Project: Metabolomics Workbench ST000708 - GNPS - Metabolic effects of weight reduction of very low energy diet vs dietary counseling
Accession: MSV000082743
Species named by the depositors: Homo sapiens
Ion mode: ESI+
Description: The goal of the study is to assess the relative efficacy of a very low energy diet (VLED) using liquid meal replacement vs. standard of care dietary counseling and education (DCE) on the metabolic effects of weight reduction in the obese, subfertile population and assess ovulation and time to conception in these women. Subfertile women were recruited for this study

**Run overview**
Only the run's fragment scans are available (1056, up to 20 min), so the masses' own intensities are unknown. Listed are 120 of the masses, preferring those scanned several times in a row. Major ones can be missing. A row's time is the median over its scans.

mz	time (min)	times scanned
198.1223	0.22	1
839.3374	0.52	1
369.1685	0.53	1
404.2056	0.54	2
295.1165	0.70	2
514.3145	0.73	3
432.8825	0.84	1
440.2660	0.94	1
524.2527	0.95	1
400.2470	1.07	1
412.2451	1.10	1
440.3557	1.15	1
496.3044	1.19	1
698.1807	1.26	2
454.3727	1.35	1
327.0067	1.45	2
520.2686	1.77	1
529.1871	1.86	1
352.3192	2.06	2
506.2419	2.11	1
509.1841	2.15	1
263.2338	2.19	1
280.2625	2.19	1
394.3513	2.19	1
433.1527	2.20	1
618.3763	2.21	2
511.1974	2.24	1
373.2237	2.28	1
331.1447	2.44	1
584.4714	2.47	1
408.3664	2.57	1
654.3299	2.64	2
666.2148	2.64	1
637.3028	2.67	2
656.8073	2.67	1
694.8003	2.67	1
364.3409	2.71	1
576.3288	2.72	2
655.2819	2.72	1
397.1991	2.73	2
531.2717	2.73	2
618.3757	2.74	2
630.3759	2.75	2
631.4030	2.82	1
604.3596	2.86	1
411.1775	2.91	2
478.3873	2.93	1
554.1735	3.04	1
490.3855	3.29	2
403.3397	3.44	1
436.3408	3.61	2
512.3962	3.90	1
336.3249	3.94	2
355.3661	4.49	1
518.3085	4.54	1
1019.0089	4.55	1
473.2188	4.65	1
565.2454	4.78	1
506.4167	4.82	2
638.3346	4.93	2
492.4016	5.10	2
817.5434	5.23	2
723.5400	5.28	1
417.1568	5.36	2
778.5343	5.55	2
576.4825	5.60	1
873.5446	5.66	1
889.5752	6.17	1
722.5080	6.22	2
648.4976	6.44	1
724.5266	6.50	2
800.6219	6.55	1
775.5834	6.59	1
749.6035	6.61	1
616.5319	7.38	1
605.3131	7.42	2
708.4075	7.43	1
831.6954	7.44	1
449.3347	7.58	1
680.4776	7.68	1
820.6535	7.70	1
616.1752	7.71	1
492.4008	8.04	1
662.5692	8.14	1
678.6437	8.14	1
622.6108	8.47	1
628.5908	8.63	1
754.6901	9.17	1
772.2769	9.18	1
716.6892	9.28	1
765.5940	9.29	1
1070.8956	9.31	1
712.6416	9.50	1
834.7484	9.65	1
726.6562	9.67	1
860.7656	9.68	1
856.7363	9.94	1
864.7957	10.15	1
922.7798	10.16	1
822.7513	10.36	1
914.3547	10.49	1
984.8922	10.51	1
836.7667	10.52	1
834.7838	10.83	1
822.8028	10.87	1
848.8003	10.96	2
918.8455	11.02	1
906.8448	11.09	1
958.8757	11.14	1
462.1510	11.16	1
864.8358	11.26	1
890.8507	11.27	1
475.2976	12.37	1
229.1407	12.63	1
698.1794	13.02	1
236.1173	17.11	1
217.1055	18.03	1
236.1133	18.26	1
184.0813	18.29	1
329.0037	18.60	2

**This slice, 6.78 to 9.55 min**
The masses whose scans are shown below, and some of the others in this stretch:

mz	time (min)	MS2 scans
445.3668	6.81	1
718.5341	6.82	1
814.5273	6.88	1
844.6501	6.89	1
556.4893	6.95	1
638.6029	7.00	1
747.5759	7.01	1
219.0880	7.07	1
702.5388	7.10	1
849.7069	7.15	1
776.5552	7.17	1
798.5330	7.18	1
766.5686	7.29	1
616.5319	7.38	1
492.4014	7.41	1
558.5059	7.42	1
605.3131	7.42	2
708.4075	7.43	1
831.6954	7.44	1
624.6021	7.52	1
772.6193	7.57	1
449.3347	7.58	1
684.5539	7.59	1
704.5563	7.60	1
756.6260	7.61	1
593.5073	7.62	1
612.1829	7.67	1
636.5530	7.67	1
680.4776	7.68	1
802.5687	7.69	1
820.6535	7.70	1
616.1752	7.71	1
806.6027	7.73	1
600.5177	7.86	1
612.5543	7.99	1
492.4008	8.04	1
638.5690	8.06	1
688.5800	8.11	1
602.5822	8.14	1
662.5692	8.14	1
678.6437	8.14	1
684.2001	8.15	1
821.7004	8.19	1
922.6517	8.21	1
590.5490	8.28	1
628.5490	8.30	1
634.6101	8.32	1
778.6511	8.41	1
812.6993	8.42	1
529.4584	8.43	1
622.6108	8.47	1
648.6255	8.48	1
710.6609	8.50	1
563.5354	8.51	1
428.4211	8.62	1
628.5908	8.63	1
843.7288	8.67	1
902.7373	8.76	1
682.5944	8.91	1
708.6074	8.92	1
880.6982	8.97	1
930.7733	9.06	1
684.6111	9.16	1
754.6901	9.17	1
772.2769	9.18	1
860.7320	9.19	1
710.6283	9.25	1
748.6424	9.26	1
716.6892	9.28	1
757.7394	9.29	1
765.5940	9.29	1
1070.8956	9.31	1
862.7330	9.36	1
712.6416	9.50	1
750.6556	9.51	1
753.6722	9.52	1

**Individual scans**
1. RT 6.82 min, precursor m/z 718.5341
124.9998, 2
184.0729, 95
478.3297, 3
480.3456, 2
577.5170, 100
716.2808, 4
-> Composition C39H77NO8P+; not identified further. Estimated probability 0.99.
Peak assignments:
577.5170 C37H69O4+
184.0729 C5H15NO4P+

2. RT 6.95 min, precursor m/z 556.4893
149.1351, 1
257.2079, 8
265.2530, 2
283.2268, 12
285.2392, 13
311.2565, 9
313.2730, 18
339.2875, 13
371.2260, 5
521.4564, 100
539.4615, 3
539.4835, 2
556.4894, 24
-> C33H66NO5+; most likely C33H62O5 as [M+NH4]+. No structure assigned. Estimated probability 0.99.
Peak assignments:
556.4894 precursor
521.4564 C33H61O4+ (H2O + NH3 lost)
339.2875 C21H39O3+
313.2730 C19H37O3+
311.2565 C19H35O3+
283.2268 C17H31O3+

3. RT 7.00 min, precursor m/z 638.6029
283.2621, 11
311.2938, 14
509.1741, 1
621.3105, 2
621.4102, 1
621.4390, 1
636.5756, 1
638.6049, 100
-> Composition C40H80NO4+; not identified further. A better scan would help confirm this. Estimated probability 0.90.
Peak assignments:
638.6049 precursor
311.2938 C20H39O2+
283.2621 C18H35O2+

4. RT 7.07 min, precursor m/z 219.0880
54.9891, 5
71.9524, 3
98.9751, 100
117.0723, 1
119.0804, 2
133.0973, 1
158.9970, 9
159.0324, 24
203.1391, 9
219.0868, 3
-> Likely metal adduct ion. Estimated probability 0.71.

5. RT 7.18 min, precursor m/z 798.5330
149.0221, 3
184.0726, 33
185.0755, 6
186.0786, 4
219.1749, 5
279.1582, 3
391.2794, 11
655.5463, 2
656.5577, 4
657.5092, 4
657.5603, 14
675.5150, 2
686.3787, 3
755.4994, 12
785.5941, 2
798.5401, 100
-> Ion formula probably C45H78NNaO7P+. This ion alone may not settle the call. Estimated probability 0.90.
Peak assignments:
798.5401 precursor
755.4994 C43H73NaO7P+ (C2H5N lost)
391.2794 C22H40NaO4+
279.1582 C16H23O4+
149.0221 C8H5O3+

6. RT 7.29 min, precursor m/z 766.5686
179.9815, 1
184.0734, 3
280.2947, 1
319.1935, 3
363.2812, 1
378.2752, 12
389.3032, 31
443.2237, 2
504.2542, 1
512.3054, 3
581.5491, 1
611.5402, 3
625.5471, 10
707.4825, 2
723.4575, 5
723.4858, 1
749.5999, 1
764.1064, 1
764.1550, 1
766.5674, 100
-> Composition C44H81NO7P+; not identified further. Estimated probability 0.99.
Peak assignments:
766.5674 precursor
611.5402 C41H71O3+
581.5491 C37H73O4+
389.3032 C25H41O3+
378.2752 C19H41NO4P+
319.1935 C22H25NO+•
184.0734 C5H15NO4P+

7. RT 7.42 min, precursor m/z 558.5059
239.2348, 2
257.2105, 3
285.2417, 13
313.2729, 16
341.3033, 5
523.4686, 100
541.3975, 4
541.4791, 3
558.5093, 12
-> Ion formula probably C33H68NO5+.
Peak assignments:
558.5093 precursor
523.4686 C33H63O4+ (H2O + NH3 lost)
341.3033 C21H41O3+
313.2729 C19H37O3+
285.2417 C17H33O3+

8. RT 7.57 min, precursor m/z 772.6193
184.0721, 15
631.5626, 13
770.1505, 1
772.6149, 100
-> C44H87NO7P+; most likely C44H86NO7P as [M+H]+. No structure assigned. Estimated probability 0.87. Class: Glycerophospholipids. A better scan would help confirm this.
Peak assignments:
772.6149 precursor
631.5626 C41H75O4+
184.0721 C5H15NO4P+

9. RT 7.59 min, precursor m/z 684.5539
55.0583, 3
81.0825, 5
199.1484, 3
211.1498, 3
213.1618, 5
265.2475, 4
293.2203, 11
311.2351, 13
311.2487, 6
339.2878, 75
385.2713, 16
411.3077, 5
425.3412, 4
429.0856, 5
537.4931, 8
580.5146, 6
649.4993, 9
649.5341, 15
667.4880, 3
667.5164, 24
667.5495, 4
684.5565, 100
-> Ion formula probably C43H74NO5+.
Peak assignments:
684.5565 precursor
425.3412 C29H45O2+
411.3077 C24H43O5+
385.2713 C25H37O3+
339.2878 C21H39O3+
311.2351 C22H31O+
199.1484 C15H19+

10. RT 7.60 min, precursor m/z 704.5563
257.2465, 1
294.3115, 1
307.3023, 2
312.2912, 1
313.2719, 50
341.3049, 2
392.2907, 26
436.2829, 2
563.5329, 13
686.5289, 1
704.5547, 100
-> C39H79NO7P+; most likely C39H78NO7P as [M+H]+. No structure assigned. Estimated probability 1.00.
Peak assignments:
704.5547 precursor
392.2907 C20H43NO4P+
313.2719 C19H37O3+

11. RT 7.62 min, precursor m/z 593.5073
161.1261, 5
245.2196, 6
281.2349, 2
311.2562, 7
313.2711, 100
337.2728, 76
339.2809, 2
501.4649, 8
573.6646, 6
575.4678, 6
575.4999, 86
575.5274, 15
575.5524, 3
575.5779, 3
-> C37H69O5+; most likely C37H68O5 as [M+H]+. No structure assigned. Estimated probability 0.97.
Peak assignments:
575.4999 C37H67O4+ (H2O lost)
501.4649 C34H61O2+ (C3H8O3 lost)
337.2728 C21H37O3+
313.2711 C19H37O3+
311.2562 C19H35O3+

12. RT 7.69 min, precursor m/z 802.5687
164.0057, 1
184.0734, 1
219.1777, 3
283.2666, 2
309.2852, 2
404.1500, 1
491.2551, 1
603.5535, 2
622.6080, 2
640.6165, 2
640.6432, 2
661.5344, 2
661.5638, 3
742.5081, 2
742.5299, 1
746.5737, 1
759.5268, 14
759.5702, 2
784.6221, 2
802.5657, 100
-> Likely the lipid PE O-40:5 (C45H82NO7P, [M+Na]+).

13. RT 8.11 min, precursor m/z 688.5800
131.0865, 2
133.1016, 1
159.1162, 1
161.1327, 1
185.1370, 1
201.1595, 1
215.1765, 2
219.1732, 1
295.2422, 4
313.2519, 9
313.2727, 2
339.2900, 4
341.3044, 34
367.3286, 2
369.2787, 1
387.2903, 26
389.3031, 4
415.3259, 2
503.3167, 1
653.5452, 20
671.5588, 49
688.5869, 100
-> C43H78NO5+; most likely C43H74O5 as [M+NH4]+. No structure assigned. Estimated probability 0.98.
Peak assignments:
688.5869 precursor
671.5588 C43H75O5+ (NH3 lost)
653.5452 C43H73O4+ (H2O + NH3 lost)
389.3031 C25H41O3+
341.3044 C21H41O3+
339.2900 C21H39O3+
313.2727 C19H37O3+
313.2519 C22H33O+
295.2422 C22H31+

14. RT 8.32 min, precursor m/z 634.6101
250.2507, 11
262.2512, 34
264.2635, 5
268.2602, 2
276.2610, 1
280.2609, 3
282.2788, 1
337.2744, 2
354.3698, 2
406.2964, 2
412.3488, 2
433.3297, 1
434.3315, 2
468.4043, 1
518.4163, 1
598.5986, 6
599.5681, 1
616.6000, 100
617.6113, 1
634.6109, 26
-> Losses from the precursor: H2O to 616.6000. Tentative formulas, best first: C41H80NO3+, score 0.97. Top candidate: [M+H]+ of C41H79NO3. Under C41H80NO3+: assigned ions: 616.6000 C41H78NO2+, 262.2512 C18H32N+.

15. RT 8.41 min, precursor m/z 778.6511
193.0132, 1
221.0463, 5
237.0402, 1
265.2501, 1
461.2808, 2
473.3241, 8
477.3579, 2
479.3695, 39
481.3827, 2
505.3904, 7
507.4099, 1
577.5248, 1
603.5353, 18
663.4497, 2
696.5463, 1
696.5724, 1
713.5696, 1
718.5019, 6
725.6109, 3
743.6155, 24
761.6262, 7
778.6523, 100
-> Ion formula probably C47H88NO7+.
Peak assignments:
778.6523 precursor
761.6262 C47H85O7+ (NH3 lost)
743.6155 C47H83O6+ (H2O + NH3 lost)
603.5353 C39H71O4+
479.3695 C29H51O5+
477.3579 C29H49O5+

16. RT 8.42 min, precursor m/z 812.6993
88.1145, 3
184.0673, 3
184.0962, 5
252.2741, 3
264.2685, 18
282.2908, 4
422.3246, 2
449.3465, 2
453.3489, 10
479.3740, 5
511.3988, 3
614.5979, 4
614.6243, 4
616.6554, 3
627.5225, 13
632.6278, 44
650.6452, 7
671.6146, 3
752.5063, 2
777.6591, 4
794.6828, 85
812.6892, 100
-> C48H94NO8+; most likely C48H93NO8 as [M+H]+. No structure assigned. A better scan would help confirm this. Estimated probability 0.78.
Peak assignments:
812.6892 precursor
794.6828 C48H92NO7+ (H2O lost)
777.6591 C48H89O7+ (H2O + NH3 lost)
650.6452 C42H84NO3+
614.6243 C42H80NO+
264.2685 C18H34N+
184.0962 C9H14NO3+

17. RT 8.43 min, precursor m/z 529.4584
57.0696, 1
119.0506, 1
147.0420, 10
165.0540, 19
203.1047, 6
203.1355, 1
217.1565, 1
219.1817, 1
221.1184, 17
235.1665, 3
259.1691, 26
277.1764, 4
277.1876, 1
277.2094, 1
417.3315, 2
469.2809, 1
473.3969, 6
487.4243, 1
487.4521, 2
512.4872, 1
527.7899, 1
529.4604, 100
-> Tentatively CCCCCCCCCCCCCCCCCCOC(=O)C=Cc1cc(C(C)(C)C)c(O)c(C(C)(C)C)c1 or a related isomer (C35H60O3, [M+H]+). A better scan would help confirm this. Estimated probability 0.53.
Peak assignments:
529.4604 precursor
473.3969 C31H53O3+ (C4H8 lost)
259.1691 C17H23O2+
165.0540 C9H9O3+

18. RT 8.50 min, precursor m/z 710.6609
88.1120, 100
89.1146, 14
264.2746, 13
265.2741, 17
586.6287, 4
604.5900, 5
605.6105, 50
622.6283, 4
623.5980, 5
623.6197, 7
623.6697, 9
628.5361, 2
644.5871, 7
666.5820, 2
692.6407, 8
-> By mass alone: 88.1120 C5H14N+. Tentative formulas, best first: C44H88NO5+, score 0.51.

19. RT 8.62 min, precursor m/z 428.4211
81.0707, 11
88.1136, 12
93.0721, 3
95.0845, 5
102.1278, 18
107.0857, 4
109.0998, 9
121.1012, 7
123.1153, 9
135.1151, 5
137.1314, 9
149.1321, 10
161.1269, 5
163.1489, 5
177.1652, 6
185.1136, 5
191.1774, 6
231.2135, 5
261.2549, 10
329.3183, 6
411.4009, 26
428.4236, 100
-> Ion formula probably C30H54N+. A better scan would help confirm this.

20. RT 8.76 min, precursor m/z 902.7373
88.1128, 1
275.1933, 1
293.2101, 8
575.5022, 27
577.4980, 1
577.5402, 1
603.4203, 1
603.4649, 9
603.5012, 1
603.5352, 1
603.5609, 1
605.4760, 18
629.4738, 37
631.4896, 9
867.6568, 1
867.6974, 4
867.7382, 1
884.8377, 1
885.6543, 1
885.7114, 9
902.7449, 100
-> Ion formula probably C55H100NO8+.
Peak assignments:
902.7449 precursor
885.7114 C55H97O8+ (NH3 lost)
631.4896 C39H67O6+
629.4738 C39H65O6+
605.4760 C37H65O6+
575.5022 C37H67O4+
293.2101 C18H29O3+

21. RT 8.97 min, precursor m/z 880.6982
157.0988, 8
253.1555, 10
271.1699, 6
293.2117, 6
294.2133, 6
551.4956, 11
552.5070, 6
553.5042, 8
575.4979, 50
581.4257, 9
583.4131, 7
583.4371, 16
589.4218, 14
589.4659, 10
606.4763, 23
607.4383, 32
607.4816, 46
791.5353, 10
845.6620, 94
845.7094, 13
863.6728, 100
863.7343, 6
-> Ion formula probably C55H94NO7+. Estimated probability 0.51.
Peak assignments:
863.6728 C55H91O7+ (NH3 lost)
845.6620 C55H89O6+ (H2O + NH3 lost)
607.4816 C36H65NO6+•
293.2117 C18H29O3+

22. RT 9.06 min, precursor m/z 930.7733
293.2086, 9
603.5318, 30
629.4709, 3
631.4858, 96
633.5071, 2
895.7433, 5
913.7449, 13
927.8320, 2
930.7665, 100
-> Losses from the precursor: NH3 to 913.7449. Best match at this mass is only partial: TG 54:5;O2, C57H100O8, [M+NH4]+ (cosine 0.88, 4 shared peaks).

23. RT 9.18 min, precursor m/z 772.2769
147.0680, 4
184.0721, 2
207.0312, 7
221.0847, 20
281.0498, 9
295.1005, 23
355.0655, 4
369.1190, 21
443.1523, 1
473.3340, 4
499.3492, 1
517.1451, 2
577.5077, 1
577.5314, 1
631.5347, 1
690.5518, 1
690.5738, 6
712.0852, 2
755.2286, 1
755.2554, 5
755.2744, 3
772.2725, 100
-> Likely siloxane background ion. Estimated probability 0.95.

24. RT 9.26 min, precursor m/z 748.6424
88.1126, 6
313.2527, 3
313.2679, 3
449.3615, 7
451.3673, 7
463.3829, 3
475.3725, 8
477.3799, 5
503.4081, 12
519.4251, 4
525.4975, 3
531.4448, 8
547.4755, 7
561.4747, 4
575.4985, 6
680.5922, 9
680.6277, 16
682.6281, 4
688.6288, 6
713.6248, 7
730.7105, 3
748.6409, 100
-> Ion formula probably C46H86NO6+. Estimated probability 0.76.
Peak assignments:
748.6409 precursor
561.4747 C35H63NO4+•
519.4251 C32H57NO4+•
503.4081 C32H55O4+
477.3799 C29H51NO4+•
449.3615 C28H49O4+
313.2527 C22H33O+

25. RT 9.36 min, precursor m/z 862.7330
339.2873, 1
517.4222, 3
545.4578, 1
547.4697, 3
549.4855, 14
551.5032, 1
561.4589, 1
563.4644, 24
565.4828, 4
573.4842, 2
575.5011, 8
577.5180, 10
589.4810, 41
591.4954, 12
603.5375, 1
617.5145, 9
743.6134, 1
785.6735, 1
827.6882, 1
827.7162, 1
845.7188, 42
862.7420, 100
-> Ion formula probably C53H98NO7+. The selected precursor is its M+2 isotope peak. Estimated probability 0.57.

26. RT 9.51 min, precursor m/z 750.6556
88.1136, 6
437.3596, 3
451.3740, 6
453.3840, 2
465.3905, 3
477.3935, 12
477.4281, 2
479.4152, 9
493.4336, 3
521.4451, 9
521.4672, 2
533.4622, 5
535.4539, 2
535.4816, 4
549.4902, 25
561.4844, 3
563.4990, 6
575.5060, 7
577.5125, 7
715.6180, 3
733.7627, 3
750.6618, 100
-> Ion formula probably C46H88NO6+. A better scan would help confirm this.

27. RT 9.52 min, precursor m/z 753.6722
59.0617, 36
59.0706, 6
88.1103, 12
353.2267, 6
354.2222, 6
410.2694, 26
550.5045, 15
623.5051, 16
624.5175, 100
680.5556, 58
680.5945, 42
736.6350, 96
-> Ion formula probably C45H89N2O6+. This ion alone may not settle the call.

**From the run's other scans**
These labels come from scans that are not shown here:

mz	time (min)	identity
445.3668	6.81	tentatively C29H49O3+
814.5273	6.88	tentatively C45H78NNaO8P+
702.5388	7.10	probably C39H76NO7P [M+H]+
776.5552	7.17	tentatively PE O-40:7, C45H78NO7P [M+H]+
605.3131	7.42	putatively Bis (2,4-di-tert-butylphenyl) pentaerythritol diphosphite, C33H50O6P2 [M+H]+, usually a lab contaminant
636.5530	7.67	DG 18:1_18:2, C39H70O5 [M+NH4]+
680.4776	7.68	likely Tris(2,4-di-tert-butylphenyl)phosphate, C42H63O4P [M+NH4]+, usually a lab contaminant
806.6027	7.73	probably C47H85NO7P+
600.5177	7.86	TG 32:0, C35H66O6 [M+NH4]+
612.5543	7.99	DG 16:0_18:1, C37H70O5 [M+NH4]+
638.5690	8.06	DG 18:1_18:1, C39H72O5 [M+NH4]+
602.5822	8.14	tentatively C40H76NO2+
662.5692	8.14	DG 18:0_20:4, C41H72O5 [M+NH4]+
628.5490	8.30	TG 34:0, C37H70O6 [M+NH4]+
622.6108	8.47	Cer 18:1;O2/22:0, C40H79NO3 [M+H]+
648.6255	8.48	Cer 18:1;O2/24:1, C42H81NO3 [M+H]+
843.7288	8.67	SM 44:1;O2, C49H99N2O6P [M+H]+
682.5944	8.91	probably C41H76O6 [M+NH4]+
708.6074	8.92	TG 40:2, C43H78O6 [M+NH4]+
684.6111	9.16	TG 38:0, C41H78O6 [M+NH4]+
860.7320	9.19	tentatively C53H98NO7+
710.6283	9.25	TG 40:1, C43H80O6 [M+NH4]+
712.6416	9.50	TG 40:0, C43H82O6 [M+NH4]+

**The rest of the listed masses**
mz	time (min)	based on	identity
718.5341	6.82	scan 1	C39H77NO8P+
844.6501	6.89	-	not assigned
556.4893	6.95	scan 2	probably C33H62O5 [M+NH4]+
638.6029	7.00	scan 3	probably C40H80NO4+
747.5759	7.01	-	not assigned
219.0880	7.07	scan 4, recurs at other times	probably a metal adduct ion (perhaps background, or a peak's tail)
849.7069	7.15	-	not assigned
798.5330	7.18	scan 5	tentatively C45H78NNaO7P+
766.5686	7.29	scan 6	C44H81NO7P+
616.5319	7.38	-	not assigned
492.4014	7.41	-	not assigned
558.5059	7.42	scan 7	tentatively C33H68NO5+
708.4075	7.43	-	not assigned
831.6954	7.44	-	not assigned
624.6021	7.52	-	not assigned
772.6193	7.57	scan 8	probably C44H86NO7P [M+H]+
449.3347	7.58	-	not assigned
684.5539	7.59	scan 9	tentatively C43H74NO5+
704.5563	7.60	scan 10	probably C39H78NO7P [M+H]+
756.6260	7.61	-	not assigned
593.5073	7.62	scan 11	probably C37H68O5 [M+H]+
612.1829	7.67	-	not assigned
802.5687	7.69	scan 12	likely PE O-40:5, C45H82NO7P [M+Na]+
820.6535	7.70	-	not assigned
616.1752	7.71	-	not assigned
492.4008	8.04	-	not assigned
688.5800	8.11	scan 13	probably C43H74O5 [M+NH4]+
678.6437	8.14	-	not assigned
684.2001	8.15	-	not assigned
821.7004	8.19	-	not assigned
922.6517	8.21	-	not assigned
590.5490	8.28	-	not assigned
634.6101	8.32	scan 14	not assigned
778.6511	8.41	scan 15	tentatively C47H88NO7+
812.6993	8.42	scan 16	probably C48H93NO8 [M+H]+
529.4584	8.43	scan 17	tentatively CCCCCCCCCCCCCCCCCCOC(=O)C=Cc1cc(C(C)(C)C)c(O)c(C(C)(C)C)c1 or an isomer, C35H60O3 [M+H]+, usually a lab contaminant
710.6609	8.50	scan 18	not assigned
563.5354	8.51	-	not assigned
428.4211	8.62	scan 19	tentatively C30H54N+
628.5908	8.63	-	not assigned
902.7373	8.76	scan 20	tentatively C55H100NO8+
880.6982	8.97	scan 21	tentatively C55H94NO7+
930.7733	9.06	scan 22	not assigned
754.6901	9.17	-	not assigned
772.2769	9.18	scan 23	probably a siloxane background ion
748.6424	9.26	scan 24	tentatively C46H86NO6+
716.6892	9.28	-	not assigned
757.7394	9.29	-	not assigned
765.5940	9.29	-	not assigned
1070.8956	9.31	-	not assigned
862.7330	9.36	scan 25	perhaps an isotope peak of C53H98NO7+
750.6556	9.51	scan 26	tentatively C46H88NO6+
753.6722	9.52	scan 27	tentatively C45H89N2O6+